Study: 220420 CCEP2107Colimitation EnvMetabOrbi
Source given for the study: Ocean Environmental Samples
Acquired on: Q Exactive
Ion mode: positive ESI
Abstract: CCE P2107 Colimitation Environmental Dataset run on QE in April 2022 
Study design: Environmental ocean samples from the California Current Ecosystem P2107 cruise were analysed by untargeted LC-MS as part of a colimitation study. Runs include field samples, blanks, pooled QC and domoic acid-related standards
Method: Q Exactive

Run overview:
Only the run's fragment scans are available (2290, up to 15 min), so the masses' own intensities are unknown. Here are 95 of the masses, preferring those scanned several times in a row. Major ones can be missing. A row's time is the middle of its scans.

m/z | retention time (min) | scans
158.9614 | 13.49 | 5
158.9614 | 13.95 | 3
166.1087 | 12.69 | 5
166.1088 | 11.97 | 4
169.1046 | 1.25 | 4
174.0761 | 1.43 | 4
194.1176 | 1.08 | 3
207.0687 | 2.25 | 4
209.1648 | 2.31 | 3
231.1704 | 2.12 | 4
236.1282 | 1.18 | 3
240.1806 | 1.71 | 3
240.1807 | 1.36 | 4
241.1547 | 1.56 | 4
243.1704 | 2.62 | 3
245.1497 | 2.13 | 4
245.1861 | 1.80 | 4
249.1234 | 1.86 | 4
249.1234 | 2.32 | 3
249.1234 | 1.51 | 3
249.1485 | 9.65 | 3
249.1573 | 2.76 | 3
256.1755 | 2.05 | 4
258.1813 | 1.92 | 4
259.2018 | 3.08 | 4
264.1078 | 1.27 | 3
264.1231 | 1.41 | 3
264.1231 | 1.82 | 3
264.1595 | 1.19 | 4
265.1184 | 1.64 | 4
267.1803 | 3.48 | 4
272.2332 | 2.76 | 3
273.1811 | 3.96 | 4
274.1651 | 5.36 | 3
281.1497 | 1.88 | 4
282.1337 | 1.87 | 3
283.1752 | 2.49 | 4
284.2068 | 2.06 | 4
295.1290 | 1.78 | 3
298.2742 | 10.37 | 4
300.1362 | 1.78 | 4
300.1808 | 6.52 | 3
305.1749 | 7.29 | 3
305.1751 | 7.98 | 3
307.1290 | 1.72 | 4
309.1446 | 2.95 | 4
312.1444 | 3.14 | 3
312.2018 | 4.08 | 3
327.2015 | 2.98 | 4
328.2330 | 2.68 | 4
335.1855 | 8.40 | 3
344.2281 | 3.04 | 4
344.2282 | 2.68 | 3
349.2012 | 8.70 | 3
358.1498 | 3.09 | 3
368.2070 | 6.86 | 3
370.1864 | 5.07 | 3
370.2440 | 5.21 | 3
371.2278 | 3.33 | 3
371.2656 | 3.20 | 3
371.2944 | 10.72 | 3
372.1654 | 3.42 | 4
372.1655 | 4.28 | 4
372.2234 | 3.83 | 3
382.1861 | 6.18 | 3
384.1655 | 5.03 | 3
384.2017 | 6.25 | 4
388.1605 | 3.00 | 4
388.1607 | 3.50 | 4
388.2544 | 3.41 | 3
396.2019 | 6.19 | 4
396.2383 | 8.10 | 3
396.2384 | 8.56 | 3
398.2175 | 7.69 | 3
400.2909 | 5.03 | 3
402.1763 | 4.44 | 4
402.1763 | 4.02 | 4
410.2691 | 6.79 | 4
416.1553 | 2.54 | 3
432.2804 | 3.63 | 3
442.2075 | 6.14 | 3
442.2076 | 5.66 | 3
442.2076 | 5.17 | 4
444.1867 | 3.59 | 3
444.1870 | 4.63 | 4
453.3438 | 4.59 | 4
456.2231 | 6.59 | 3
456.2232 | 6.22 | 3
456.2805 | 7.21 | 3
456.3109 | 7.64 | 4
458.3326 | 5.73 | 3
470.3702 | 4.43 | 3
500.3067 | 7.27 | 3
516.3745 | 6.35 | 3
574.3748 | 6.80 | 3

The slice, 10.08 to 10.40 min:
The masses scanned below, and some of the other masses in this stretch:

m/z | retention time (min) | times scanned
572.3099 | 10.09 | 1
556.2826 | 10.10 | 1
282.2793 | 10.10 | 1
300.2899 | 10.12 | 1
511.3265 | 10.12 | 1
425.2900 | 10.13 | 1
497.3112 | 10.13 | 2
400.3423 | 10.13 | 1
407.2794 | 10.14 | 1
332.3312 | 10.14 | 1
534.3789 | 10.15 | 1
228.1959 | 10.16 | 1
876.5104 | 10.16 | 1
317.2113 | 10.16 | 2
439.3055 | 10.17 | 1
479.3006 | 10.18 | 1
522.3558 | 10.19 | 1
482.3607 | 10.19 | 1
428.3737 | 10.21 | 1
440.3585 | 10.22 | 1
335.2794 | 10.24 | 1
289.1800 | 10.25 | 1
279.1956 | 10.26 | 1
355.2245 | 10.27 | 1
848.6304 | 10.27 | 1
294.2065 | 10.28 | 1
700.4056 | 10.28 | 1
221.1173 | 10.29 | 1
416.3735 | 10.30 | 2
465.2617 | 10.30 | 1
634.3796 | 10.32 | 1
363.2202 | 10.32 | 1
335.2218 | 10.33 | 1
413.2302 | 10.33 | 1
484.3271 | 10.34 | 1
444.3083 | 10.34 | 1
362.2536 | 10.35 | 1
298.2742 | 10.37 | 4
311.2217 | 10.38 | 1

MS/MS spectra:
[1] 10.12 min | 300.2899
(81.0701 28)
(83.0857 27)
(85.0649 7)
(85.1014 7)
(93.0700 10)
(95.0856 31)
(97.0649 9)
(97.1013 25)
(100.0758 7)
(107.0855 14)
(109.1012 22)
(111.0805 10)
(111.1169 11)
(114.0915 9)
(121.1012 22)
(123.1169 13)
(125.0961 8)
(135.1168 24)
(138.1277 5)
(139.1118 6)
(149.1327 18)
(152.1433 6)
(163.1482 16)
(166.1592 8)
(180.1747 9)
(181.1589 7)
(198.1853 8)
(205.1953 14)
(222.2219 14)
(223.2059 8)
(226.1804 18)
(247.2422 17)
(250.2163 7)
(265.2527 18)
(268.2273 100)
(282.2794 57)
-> Ion formula C18H38NO2+; adduct and structure open. Estimated probability 1.00.
Peaks: m/z 81.0701 C6H9+; m/z 83.0857 C6H11+; m/z 85.0649 C5H9O+; m/z 85.1014 C6H13+; m/z 93.0700 C7H9+; m/z 95.0856 C7H11+; m/z 97.0649 C6H9O+; m/z 97.1013 C7H13+; m/z 100.0758 C5H10NO+; m/z 107.0855 C8H11+; m/z 109.1012 C8H13+; m/z 111.0805 C7H11O+; m/z 111.1169 C8H15+; m/z 114.0915 C6H12NO+; m/z 121.1012 C9H13+; m/z 123.1169 C9H15+; m/z 125.0961 C8H13O+; m/z 135.1168 C10H15+; m/z 138.1277 C9H16N+; m/z 139.1118 C9H15O+; m/z 149.1327 C11H17+; m/z 152.1433 C10H18N+; m/z 163.1482 C12H19+; m/z 198.1853 C12H24NO+; m/z 205.1953 C15H25+; m/z 222.2219 C15H28N+; m/z 223.2059 C15H27O+; m/z 247.2422 C18H31+ (loss of 2 H2O + NH3); m/z 265.2527 C18H33O+ (loss of H2O + NH3); m/z 282.2794 C18H36NO+ (loss of H2O)

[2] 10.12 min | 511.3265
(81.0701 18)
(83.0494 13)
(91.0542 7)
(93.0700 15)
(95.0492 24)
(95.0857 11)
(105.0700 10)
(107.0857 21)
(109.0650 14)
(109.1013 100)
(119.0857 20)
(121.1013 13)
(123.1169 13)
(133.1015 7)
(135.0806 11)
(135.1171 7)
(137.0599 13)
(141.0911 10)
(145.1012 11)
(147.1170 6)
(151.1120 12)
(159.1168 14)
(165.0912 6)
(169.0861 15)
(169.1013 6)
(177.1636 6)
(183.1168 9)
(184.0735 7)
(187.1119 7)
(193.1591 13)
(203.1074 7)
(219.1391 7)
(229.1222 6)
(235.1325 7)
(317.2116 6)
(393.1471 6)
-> Ion C28H47O8+, likely [M+H]+ of C28H46O8; structure open. Estimated probability 0.93.
Peaks: m/z 81.0701 C6H9+; m/z 83.0494 C5H7O+; m/z 91.0542 C7H7+; m/z 93.0700 C7H9+; m/z 95.0492 C6H7O+; m/z 95.0857 C7H11+; m/z 105.0700 C8H9+; m/z 107.0857 C8H11+; m/z 109.0650 C7H9O+; m/z 109.1013 C8H13+; m/z 119.0857 C9H11+; m/z 121.1013 C9H13+; m/z 123.1169 C9H15+; m/z 133.1015 C10H13+; m/z 135.0806 C9H11O+; m/z 135.1171 C10H15+; m/z 137.0599 C8H9O2+; m/z 141.0911 C8H13O2+; m/z 145.1012 C11H13+; m/z 147.1170 C11H15+; m/z 151.1120 C10H15O+; m/z 159.1168 C12H15+; m/z 165.0912 C10H13O2+; m/z 169.0861 C9H13O3+; m/z 169.1013 C13H13+; m/z 177.1636 C13H21+; m/z 183.1168 C14H15+; m/z 187.1119 C13H15O+; m/z 193.1591 C13H21O+; m/z 203.1074 C13H15O2+; m/z 219.1391 C14H19O2+; m/z 229.1222 C15H17O2+; m/z 235.1325 C14H19O3+; m/z 317.2116 C20H29O3+

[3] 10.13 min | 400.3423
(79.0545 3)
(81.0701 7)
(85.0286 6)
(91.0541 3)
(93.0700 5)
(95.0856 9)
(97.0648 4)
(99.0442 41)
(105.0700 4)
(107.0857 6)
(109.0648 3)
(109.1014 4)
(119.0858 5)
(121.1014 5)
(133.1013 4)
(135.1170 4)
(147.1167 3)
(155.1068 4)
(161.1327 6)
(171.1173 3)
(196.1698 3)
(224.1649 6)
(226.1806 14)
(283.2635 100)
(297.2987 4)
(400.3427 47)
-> Tentative composition C23H46NO4+. Estimated probability 0.88.
Peaks: m/z 81.0701 C6H9+; m/z 85.0286 C4H5O2+; m/z 93.0700 C7H9+; m/z 95.0856 C7H11+; m/z 99.0442 C5H7O2+; m/z 107.0857 C8H11+; m/z 109.1014 C8H13+; m/z 119.0858 C9H11+; m/z 121.1014 C9H13+; m/z 133.1013 C10H13+; m/z 161.1327 C12H17+; m/z 226.1806 C13H24NO2+; m/z 283.2635 C18H35O2+; m/z 400.3427 C23H46NO4+ precursor

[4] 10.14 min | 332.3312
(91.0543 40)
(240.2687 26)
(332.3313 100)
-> [M]+ of C23H42N; a weak lead is Benzyl-dimethyl-tetradecylammonium, CCCCCCCCCCCCCC[N+](C)(C)Cc1ccccc1 or something close to it. Estimated probability 0.64.
Chance of each structure for C23H42N [M]+: Benzyl-dimethyl-tetradecylammonium, CCCCCCCCCCCCCC[N+](C)(C)Cc1ccccc1: 0.32; not listed: 0.68
Peaks: m/z 91.0543 C7H7+; m/z 240.2687 C16H34N+ (loss of C7H8); m/z 332.3313 C23H42N+ precursor

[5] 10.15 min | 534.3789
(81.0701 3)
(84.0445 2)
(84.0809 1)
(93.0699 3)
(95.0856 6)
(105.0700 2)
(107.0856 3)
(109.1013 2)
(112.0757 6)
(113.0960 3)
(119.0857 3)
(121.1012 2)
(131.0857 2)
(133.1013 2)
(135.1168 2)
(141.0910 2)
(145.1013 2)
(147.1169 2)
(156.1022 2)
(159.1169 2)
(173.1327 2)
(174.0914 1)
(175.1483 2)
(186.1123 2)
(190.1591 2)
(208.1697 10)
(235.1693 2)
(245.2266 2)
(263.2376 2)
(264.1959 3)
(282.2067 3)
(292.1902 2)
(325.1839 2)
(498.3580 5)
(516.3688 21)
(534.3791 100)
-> Ion formula C31H52NO6+; adduct and structure open. Estimated probability 0.97.
Peaks: m/z 81.0701 C6H9+; m/z 84.0445 C4H6NO+; m/z 84.0809 C5H10N+; m/z 93.0699 C7H9+; m/z 95.0856 C7H11+; m/z 105.0700 C8H9+; m/z 107.0856 C8H11+; m/z 109.1013 C8H13+; m/z 112.0757 C6H10NO+; m/z 113.0960 C7H13O+; m/z 119.0857 C9H11+; m/z 121.1012 C9H13+; m/z 131.0857 C10H11+; m/z 133.1013 C10H13+; m/z 135.1168 C10H15+; m/z 141.0910 C8H13O2+; m/z 145.1013 C11H13+; m/z 147.1169 C11H15+; m/z 156.1022 C8H14NO2+; m/z 159.1169 C12H15+; m/z 173.1327 C13H17+; m/z 174.0914 C11H12NO+; m/z 175.1483 C13H19+; m/z 186.1123 C9H16NO3+; m/z 190.1591 C13H20N+; m/z 208.1697 C13H22NO+; m/z 235.1693 C15H23O2+; m/z 245.2266 C18H29+; m/z 263.2376 C18H31O+; m/z 264.1959 C16H26NO2+; m/z 282.2067 C16H28NO3+; m/z 292.1902 C17H26NO3+; m/z 498.3580 C31H48NO4+ (loss of 2 H2O); m/z 516.3688 C31H50NO5+ (loss of H2O); m/z 534.3791 C31H52NO6+ precursor

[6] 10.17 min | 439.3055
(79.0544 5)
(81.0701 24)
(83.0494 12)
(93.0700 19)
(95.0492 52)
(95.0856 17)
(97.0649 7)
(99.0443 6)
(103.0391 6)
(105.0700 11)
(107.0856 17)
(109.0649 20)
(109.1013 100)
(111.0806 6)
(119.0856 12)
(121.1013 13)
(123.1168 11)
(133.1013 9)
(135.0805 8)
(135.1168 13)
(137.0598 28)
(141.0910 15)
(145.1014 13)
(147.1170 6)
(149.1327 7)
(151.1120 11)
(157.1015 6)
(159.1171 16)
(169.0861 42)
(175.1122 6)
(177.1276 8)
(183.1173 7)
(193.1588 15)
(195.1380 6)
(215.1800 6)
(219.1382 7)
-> Ion formula C25H43O6+; adduct and structure open. Estimated probability 0.99.
Peaks: m/z 79.0544 C6H7+; m/z 81.0701 C6H9+; m/z 83.0494 C5H7O+; m/z 93.0700 C7H9+; m/z 95.0492 C6H7O+; m/z 95.0856 C7H11+; m/z 97.0649 C6H9O+; m/z 99.0443 C5H7O2+; m/z 103.0391 C4H7O3+; m/z 105.0700 C8H9+; m/z 107.0856 C8H11+; m/z 109.0649 C7H9O+; m/z 109.1013 C8H13+; m/z 111.0806 C7H11O+; m/z 119.0856 C9H11+; m/z 121.1013 C9H13+; m/z 123.1168 C9H15+; m/z 133.1013 C10H13+; m/z 135.0805 C9H11O+; m/z 135.1168 C10H15+; m/z 137.0598 C8H9O2+; m/z 141.0910 C8H13O2+; m/z 145.1014 C11H13+; m/z 147.1170 C11H15+; m/z 149.1327 C11H17+; m/z 151.1120 C10H15O+; m/z 157.1015 C12H13+; m/z 159.1171 C12H15+; m/z 169.0861 C9H13O3+; m/z 175.1122 C12H15O+; m/z 177.1276 C12H17O+; m/z 183.1173 C14H15+; m/z 193.1588 C13H21O+; m/z 195.1380 C12H19O2+; m/z 215.1800 C16H23+; m/z 219.1382 C14H19O2+

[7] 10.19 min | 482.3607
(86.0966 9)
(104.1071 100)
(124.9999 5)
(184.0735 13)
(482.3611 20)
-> Probably LPC O-16:0, C24H52NO6P, as [M+H]+. Estimated probability 0.84.
Peaks: m/z 86.0966 C5H12N+; m/z 104.1071 C5H14NO+; m/z 124.9999 C2H6O4P+; m/z 184.0735 C5H15NO4P+; m/z 482.3611 C24H53NO6P+ precursor

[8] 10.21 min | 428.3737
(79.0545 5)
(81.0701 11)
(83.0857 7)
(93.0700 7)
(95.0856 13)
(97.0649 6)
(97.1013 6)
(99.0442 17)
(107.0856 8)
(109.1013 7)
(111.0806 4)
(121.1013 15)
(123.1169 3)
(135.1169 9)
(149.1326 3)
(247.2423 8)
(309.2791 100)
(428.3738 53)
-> Ion C25H50NO4+, likely [M]+ of C25H50NO4; structure open. Estimated probability 0.86.
Peaks: m/z 79.0545 C6H7+; m/z 81.0701 C6H9+; m/z 83.0857 C6H11+; m/z 93.0700 C7H9+; m/z 95.0856 C7H11+; m/z 97.0649 C6H9O+; m/z 97.1013 C7H13+; m/z 99.0442 C5H7O2+; m/z 107.0856 C8H11+; m/z 109.1013 C8H13+; m/z 121.1013 C9H13+; m/z 135.1169 C10H15+; m/z 309.2791 C20H37O2+; m/z 428.3738 C25H50NO4+ precursor

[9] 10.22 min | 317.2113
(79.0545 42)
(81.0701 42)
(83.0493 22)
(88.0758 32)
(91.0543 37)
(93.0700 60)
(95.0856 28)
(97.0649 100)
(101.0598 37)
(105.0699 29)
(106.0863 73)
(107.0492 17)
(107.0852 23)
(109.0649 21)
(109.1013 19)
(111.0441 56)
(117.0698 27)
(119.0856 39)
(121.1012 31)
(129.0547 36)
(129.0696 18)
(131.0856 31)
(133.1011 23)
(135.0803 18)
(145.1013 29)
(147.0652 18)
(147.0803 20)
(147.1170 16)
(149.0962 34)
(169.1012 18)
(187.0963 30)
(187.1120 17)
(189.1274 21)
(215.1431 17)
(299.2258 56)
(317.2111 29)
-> Ion C20H29O3+, likely [M+H]+ of C20H28O3; structure open. Estimated probability 0.72.
Peaks: m/z 79.0545 C6H7+; m/z 81.0701 C6H9+; m/z 83.0493 C5H7O+; m/z 91.0543 C7H7+; m/z 93.0700 C7H9+; m/z 95.0856 C7H11+; m/z 97.0649 C6H9O+; m/z 101.0598 C5H9O2+; m/z 105.0699 C8H9+; m/z 107.0492 C7H7O+; m/z 107.0852 C8H11+; m/z 109.0649 C7H9O+; m/z 109.1013 C8H13+; m/z 111.0441 C6H7O2+; m/z 117.0698 C9H9+; m/z 119.0856 C9H11+; m/z 121.1012 C9H13+; m/z 129.0547 C6H9O3+; m/z 129.0696 C10H9+; m/z 131.0856 C10H11+; m/z 133.1011 C10H13+; m/z 135.0803 C9H11O+; m/z 145.1013 C11H13+; m/z 147.0803 C10H11O+; m/z 147.1170 C11H15+; m/z 149.0962 C10H13O+; m/z 169.1012 C13H13+; m/z 187.1120 C13H15O+; m/z 189.1274 C13H17O+; m/z 215.1431 C15H19O+; m/z 317.2111 C20H29O3+ precursor

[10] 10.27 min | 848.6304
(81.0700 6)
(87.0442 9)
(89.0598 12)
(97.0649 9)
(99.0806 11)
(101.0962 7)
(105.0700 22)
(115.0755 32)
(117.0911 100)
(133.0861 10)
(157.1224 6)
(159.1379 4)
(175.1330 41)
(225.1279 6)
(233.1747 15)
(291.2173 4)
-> Likely CC(O)COC(C)COC(C)COC(C)COC(C)COC(C)COC(C)COC(C)COC(C)COC(C)COC(C)COC(C)COC(C)COC(C)CO (C42H86O15, [M+NH4]+). Estimated probability 0.73. Class: Organooxygen compounds.
Chance of each structure for C42H86O15 [M+NH4]+: CC(O)COC(C)COC(C)COC(C)COC(C)COC(C)COC(C)COC(C)COC(C)COC(C)COC(C)COC(C)COC(C)COC(C)CO: 0.73; OCCCOCCCOCCCOCCCOCCCOCCCOCCCOCCCOCCCOCCCOCCCOCCCOCCCOCCCO: 0.05; not listed: 0.22
Peaks: m/z 81.0700 C6H9+; m/z 87.0442 C4H7O2+; m/z 89.0598 C4H9O2+ from *COC(C)CO; m/z 97.0649 C6H9O+; m/z 99.0806 C6H11O+; m/z 101.0962 C6H13O+; m/z 105.0700 C8H9+; m/z 115.0755 C6H11O2+; m/z 117.0911 C6H13O2+; m/z 133.0861 C6H13O3+; m/z 157.1224 C9H17O2+; m/z 175.1330 C9H19O3+; m/z 225.1279 C16H17O+; m/z 233.1747 C12H25O4+; m/z 291.2173 C15H31O5+

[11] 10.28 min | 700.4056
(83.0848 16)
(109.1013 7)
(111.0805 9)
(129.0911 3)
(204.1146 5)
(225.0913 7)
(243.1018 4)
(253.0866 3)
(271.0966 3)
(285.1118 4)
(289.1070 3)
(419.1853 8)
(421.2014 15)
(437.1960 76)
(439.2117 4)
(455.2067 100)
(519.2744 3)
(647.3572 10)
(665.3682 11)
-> Ion C39H58NO10+, likely [M+NH4]+ of C39H54O10; structure open. Estimated probability 0.90.
Peaks: m/z 83.0848 C6H11+; m/z 109.1013 C8H13+; m/z 111.0805 C7H11O+; m/z 225.0913 C15H13O2+; m/z 421.2014 C26H29O5+; m/z 437.1960 C26H29O6+; m/z 439.2117 C26H31O6+; m/z 455.2067 C26H31O7+; m/z 647.3572 C39H51O8+ (loss of 2 H2O + NH3); m/z 665.3682 C39H53O9+ (loss of H2O + NH3)

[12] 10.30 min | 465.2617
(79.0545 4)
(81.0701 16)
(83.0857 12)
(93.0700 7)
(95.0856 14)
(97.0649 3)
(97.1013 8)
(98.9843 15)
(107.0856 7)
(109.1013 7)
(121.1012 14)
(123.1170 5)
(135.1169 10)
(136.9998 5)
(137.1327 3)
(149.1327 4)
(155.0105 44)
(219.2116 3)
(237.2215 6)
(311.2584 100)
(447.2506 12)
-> Tentative composition C22H42O8P+. Estimated probability 0.81. Class: Glycerophospholipids.
Peaks: m/z 81.0701 C6H9+; m/z 83.0857 C6H11+; m/z 93.0700 C7H9+; m/z 95.0856 C7H11+; m/z 97.1013 C7H13+; m/z 98.9843 H4O4P+; m/z 107.0856 C8H11+; m/z 109.1013 C8H13+; m/z 121.1012 C9H13+; m/z 123.1170 C9H15+; m/z 135.1169 C10H15+; m/z 136.9998 C3H6O4P+; m/z 149.1327 C11H17+; m/z 155.0105 C3H8O5P+; m/z 237.2215 C16H29O+; m/z 311.2584 C19H35O3+; m/z 447.2506 C22H40O7P+ (loss of H2O)

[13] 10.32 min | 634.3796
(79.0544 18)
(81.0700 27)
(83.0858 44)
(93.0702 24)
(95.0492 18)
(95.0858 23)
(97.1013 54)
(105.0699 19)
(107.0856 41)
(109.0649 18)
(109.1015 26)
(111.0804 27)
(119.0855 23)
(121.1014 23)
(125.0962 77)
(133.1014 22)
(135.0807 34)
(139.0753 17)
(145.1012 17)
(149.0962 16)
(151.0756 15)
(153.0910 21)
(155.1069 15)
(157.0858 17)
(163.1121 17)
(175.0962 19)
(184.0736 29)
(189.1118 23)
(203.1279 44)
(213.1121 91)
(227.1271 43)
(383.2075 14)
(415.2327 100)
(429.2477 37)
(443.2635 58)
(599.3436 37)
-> Ion C31H56NO12+, likely [M+NH4]+ of C31H52O12; structure open. Estimated probability 0.98.
Peaks: m/z 79.0544 C6H7+; m/z 81.0700 C6H9+; m/z 83.0858 C6H11+; m/z 93.0702 C7H9+; m/z 95.0492 C6H7O+; m/z 95.0858 C7H11+; m/z 97.1013 C7H13+; m/z 105.0699 C8H9+; m/z 107.0856 C8H11+; m/z 109.0649 C7H9O+; m/z 109.1015 C8H13+; m/z 111.0804 C7H11O+; m/z 119.0855 C9H11+; m/z 121.1014 C9H13+; m/z 125.0962 C8H13O+; m/z 133.1014 C10H13+; m/z 135.0807 C9H11O+; m/z 139.0753 C8H11O2+; m/z 145.1012 C11H13+; m/z 149.0962 C10H13O+; m/z 151.0756 C9H11O2+; m/z 153.0910 C9H13O2+; m/z 155.1069 C9H15O2+; m/z 157.0858 C8H13O3+; m/z 163.1121 C11H15O+; m/z 175.0962 C8H15O4+; m/z 189.1118 C9H17O4+; m/z 203.1279 C10H19O4+; m/z 213.1121 C11H17O4+; m/z 227.1271 C12H19O4+; m/z 383.2075 C20H31O7+; m/z 415.2327 C21H35O8+; m/z 429.2477 C22H37O8+; m/z 443.2635 C23H39O8+; m/z 599.3436 C31H51O11+ (loss of H2O + NH3)

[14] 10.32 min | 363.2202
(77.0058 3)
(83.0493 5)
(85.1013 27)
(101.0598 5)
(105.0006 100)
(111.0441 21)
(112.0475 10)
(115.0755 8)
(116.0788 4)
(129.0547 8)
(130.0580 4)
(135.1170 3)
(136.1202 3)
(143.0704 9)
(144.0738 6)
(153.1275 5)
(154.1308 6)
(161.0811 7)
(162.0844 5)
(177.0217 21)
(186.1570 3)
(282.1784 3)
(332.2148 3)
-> Ion C18H35O5S+, likely [M+H]+ of C18H34O5S; structure open. Estimated probability 0.85.
Peaks: m/z 83.0493 C5H7O+; m/z 85.1013 C6H13+; m/z 101.0598 C5H9O2+; m/z 105.0006 C3H5O2S+; m/z 111.0441 C6H7O2+; m/z 115.0755 C6H11O2+; m/z 129.0547 C6H9O3+; m/z 143.0704 C7H11O3+; m/z 153.1275 C10H17O+; m/z 161.0811 C7H13O4+; m/z 177.0217 C6H9O4S+

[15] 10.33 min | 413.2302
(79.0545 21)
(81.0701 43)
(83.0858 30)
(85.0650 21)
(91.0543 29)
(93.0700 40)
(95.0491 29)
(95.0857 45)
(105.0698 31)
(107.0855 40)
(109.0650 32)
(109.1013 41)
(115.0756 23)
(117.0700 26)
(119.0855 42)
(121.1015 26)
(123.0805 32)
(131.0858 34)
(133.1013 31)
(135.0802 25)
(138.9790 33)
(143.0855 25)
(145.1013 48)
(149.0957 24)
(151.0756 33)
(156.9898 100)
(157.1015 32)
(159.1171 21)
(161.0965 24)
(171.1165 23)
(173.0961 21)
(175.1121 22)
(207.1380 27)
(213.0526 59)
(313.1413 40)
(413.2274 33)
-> Tentative composition C18H38O8P+. Estimated probability 0.53.
Peaks: m/z 79.0545 C6H7+; m/z 81.0701 C6H9+; m/z 83.0858 C6H11+; m/z 85.0650 C5H9O+; m/z 91.0543 C7H7+; m/z 93.0700 C7H9+; m/z 95.0491 C6H7O+; m/z 95.0857 C7H11+; m/z 105.0698 C8H9+; m/z 107.0855 C8H11+; m/z 109.0650 C7H9O+; m/z 109.1013 C8H13+; m/z 115.0756 C6H11O2+; m/z 117.0700 C9H9+; m/z 119.0855 C9H11+; m/z 121.1015 C9H13+; m/z 123.0805 C8H11O+; m/z 131.0858 C10H11+; m/z 133.1013 C10H13+; m/z 135.0802 C9H11O+; m/z 138.9790 C2H4O5P+; m/z 143.0855 C11H11+; m/z 145.1013 C11H13+; m/z 149.0957 C10H13O+; m/z 151.0756 C9H11O2+; m/z 156.9898 C2H6O6P+; m/z 157.1015 C12H13+; m/z 159.1171 C12H15+; m/z 161.0965 C11H13O+; m/z 171.1165 C13H15+; m/z 173.0961 C12H13O+; m/z 175.1121 C12H15O+; m/z 207.1380 C13H19O2+; m/z 213.0526 C6H14O6P+; m/z 313.1413 C12H26O7P+; m/z 413.2274 C18H38O8P+ precursor

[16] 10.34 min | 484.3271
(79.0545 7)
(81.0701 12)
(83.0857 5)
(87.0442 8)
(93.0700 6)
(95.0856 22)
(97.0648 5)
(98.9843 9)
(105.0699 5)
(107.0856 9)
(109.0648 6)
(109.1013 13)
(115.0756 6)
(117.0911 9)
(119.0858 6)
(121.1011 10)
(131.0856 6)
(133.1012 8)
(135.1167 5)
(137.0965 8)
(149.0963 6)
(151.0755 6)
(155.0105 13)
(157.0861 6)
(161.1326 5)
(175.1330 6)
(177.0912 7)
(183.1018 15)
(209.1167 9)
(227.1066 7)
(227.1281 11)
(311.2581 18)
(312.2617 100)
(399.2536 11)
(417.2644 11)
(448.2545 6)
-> Ion C26H46NO7+, likely [M+NH4]+ of C26H42O7; structure open. Estimated probability 0.89.
Peaks: m/z 79.0545 C6H7+; m/z 81.0701 C6H9+; m/z 83.0857 C6H11+; m/z 87.0442 C4H7O2+; m/z 93.0700 C7H9+; m/z 95.0856 C7H11+; m/z 97.0648 C6H9O+; m/z 105.0699 C8H9+; m/z 107.0856 C8H11+; m/z 109.0648 C7H9O+; m/z 109.1013 C8H13+; m/z 115.0756 C6H11O2+; m/z 117.0911 C6H13O2+; m/z 119.0858 C9H11+; m/z 121.1011 C9H13+; m/z 131.0856 C10H11+; m/z 133.1012 C10H13+; m/z 135.1167 C10H15+; m/z 137.0965 C9H13O+; m/z 149.0963 C10H13O+; m/z 151.0755 C9H11O2+; m/z 157.0861 C8H13O3+; m/z 161.1326 C12H17+; m/z 175.1330 C9H19O3+; m/z 177.0912 C11H13O2+; m/z 183.1018 C10H15O3+; m/z 209.1167 C12H17O3+; m/z 227.1066 C15H15O2+; m/z 227.1281 C12H19O4+; m/z 311.2581 C19H35O3+; m/z 399.2536 C25H35O4+; m/z 417.2644 C25H37O5+

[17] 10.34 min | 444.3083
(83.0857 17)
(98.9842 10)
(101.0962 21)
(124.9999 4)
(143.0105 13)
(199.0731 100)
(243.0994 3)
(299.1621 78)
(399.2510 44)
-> Ion C20H47NO7P+, likely [M+NH4]+ of C20H43O7P; structure open. Estimated probability 0.85.
Chance of each structure for C20H43O7P [M+NH4]+: CCCCCCOCCOP(=O)(OCCOCCCC)OCCOCCCC (in silico): 0.10; not listed: 0.90
Peaks: m/z 83.0857 C6H11+; m/z 98.9842 H4O4P+; m/z 101.0962 C6H13O+; m/z 124.9999 C2H6O4P+; m/z 143.0105 C2H8O5P+; m/z 199.0731 C6H16O5P+; m/z 299.1621 C12H28O6P+; m/z 399.2510 C18H40O7P+ (loss of C2H7N)

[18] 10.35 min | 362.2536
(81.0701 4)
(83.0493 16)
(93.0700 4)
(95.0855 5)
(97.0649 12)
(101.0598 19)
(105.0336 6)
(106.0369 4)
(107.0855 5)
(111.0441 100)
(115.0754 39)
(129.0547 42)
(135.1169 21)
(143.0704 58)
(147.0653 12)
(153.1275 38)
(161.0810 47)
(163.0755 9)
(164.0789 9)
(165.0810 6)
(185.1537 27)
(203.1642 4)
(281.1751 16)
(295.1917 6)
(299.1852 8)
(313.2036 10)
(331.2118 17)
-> Ion C18H36NO6+, likely [M+NH4]+ of C18H32O6; structure open. Estimated probability 1.00. Class: Fatty Acyls.
Peaks: m/z 83.0493 C5H7O+; m/z 95.0855 C7H11+; m/z 97.0649 C6H9O+; m/z 101.0598 C5H9O2+; m/z 105.0336 C7H5O+; m/z 107.0855 C8H11+; m/z 111.0441 C6H7O2+; m/z 115.0754 C6H11O2+; m/z 129.0547 C6H9O3+; m/z 135.1169 C10H15+; m/z 143.0704 C7H11O3+; m/z 147.0653 C6H11O4+; m/z 153.1275 C10H17O+; m/z 161.0810 C7H13O4+; m/z 163.0755 C10H11O2+; m/z 185.1537 C11H21O2+; m/z 203.1642 C11H23O3+; m/z 281.1751 C16H25O4+; m/z 299.1852 C16H27O5+; m/z 331.2118 C17H31O6+ (loss of CH5N)

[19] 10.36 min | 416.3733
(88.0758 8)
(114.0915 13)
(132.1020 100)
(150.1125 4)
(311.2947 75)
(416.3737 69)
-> Ion formula C24H50NO4+; adduct and structure open. Estimated probability 1.00.
Peaks: m/z 88.0758 C4H10NO+; m/z 114.0915 C6H12NO+; m/z 132.1020 C6H14NO2+; m/z 150.1125 C6H16NO3+; m/z 311.2947 C20H39O2+; m/z 416.3737 C24H50NO4+ precursor

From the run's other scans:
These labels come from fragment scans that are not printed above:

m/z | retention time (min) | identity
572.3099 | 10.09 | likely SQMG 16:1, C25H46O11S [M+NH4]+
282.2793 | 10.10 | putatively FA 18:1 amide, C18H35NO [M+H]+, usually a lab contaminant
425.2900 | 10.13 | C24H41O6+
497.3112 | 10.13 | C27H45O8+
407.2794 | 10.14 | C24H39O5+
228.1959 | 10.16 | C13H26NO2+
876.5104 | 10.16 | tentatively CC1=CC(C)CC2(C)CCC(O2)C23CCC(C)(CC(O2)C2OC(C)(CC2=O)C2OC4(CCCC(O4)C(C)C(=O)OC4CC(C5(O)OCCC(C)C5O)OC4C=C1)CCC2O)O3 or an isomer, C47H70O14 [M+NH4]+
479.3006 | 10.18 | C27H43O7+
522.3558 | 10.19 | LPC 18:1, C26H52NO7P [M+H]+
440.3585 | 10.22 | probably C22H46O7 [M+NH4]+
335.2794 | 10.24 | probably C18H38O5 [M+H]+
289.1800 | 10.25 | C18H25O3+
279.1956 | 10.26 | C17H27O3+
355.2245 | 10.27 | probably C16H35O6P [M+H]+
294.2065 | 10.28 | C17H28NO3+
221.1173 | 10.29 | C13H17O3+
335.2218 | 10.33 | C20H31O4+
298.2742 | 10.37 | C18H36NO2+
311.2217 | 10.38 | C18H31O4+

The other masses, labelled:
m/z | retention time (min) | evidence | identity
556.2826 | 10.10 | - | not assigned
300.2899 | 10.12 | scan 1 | C18H38NO2+
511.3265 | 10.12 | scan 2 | probably C28H46O8 [M+H]+
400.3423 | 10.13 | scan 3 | tentatively C23H46NO4+
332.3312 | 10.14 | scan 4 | tentatively Benzyl-dimethyl-tetradecylammonium or an isomer, C23H42N [M]+, usually a lab contaminant
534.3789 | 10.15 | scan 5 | C31H52NO6+
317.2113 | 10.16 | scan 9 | probably C20H28O3 [M+H]+
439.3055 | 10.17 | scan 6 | C25H43O6+
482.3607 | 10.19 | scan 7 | likely LPC O-16:0, C24H52NO6P [M+H]+
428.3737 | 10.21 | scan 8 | probably C25H50NO4 [M]+
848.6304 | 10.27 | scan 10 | likely CC(O)COC(C)COC(C)COC(C)COC(C)COC(C)COC(C)COC(C)COC(C)COC(C)COC(C)COC(C)COC(C)COC(C)CO, C42H86O15 [M+NH4]+, usually a lab contaminant
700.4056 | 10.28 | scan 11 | probably C39H54O10 [M+NH4]+
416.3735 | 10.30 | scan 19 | C24H50NO4+
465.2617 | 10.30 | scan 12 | tentatively C22H42O8P+
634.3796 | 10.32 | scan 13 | probably C31H52O12 [M+NH4]+
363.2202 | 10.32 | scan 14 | probably C18H34O5S [M+H]+
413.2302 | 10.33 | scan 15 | tentatively C18H38O8P+
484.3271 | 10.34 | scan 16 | probably C26H42O7 [M+NH4]+
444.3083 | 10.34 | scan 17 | probably C20H43O7P [M+NH4]+
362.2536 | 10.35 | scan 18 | probably C18H32O6 [M+NH4]+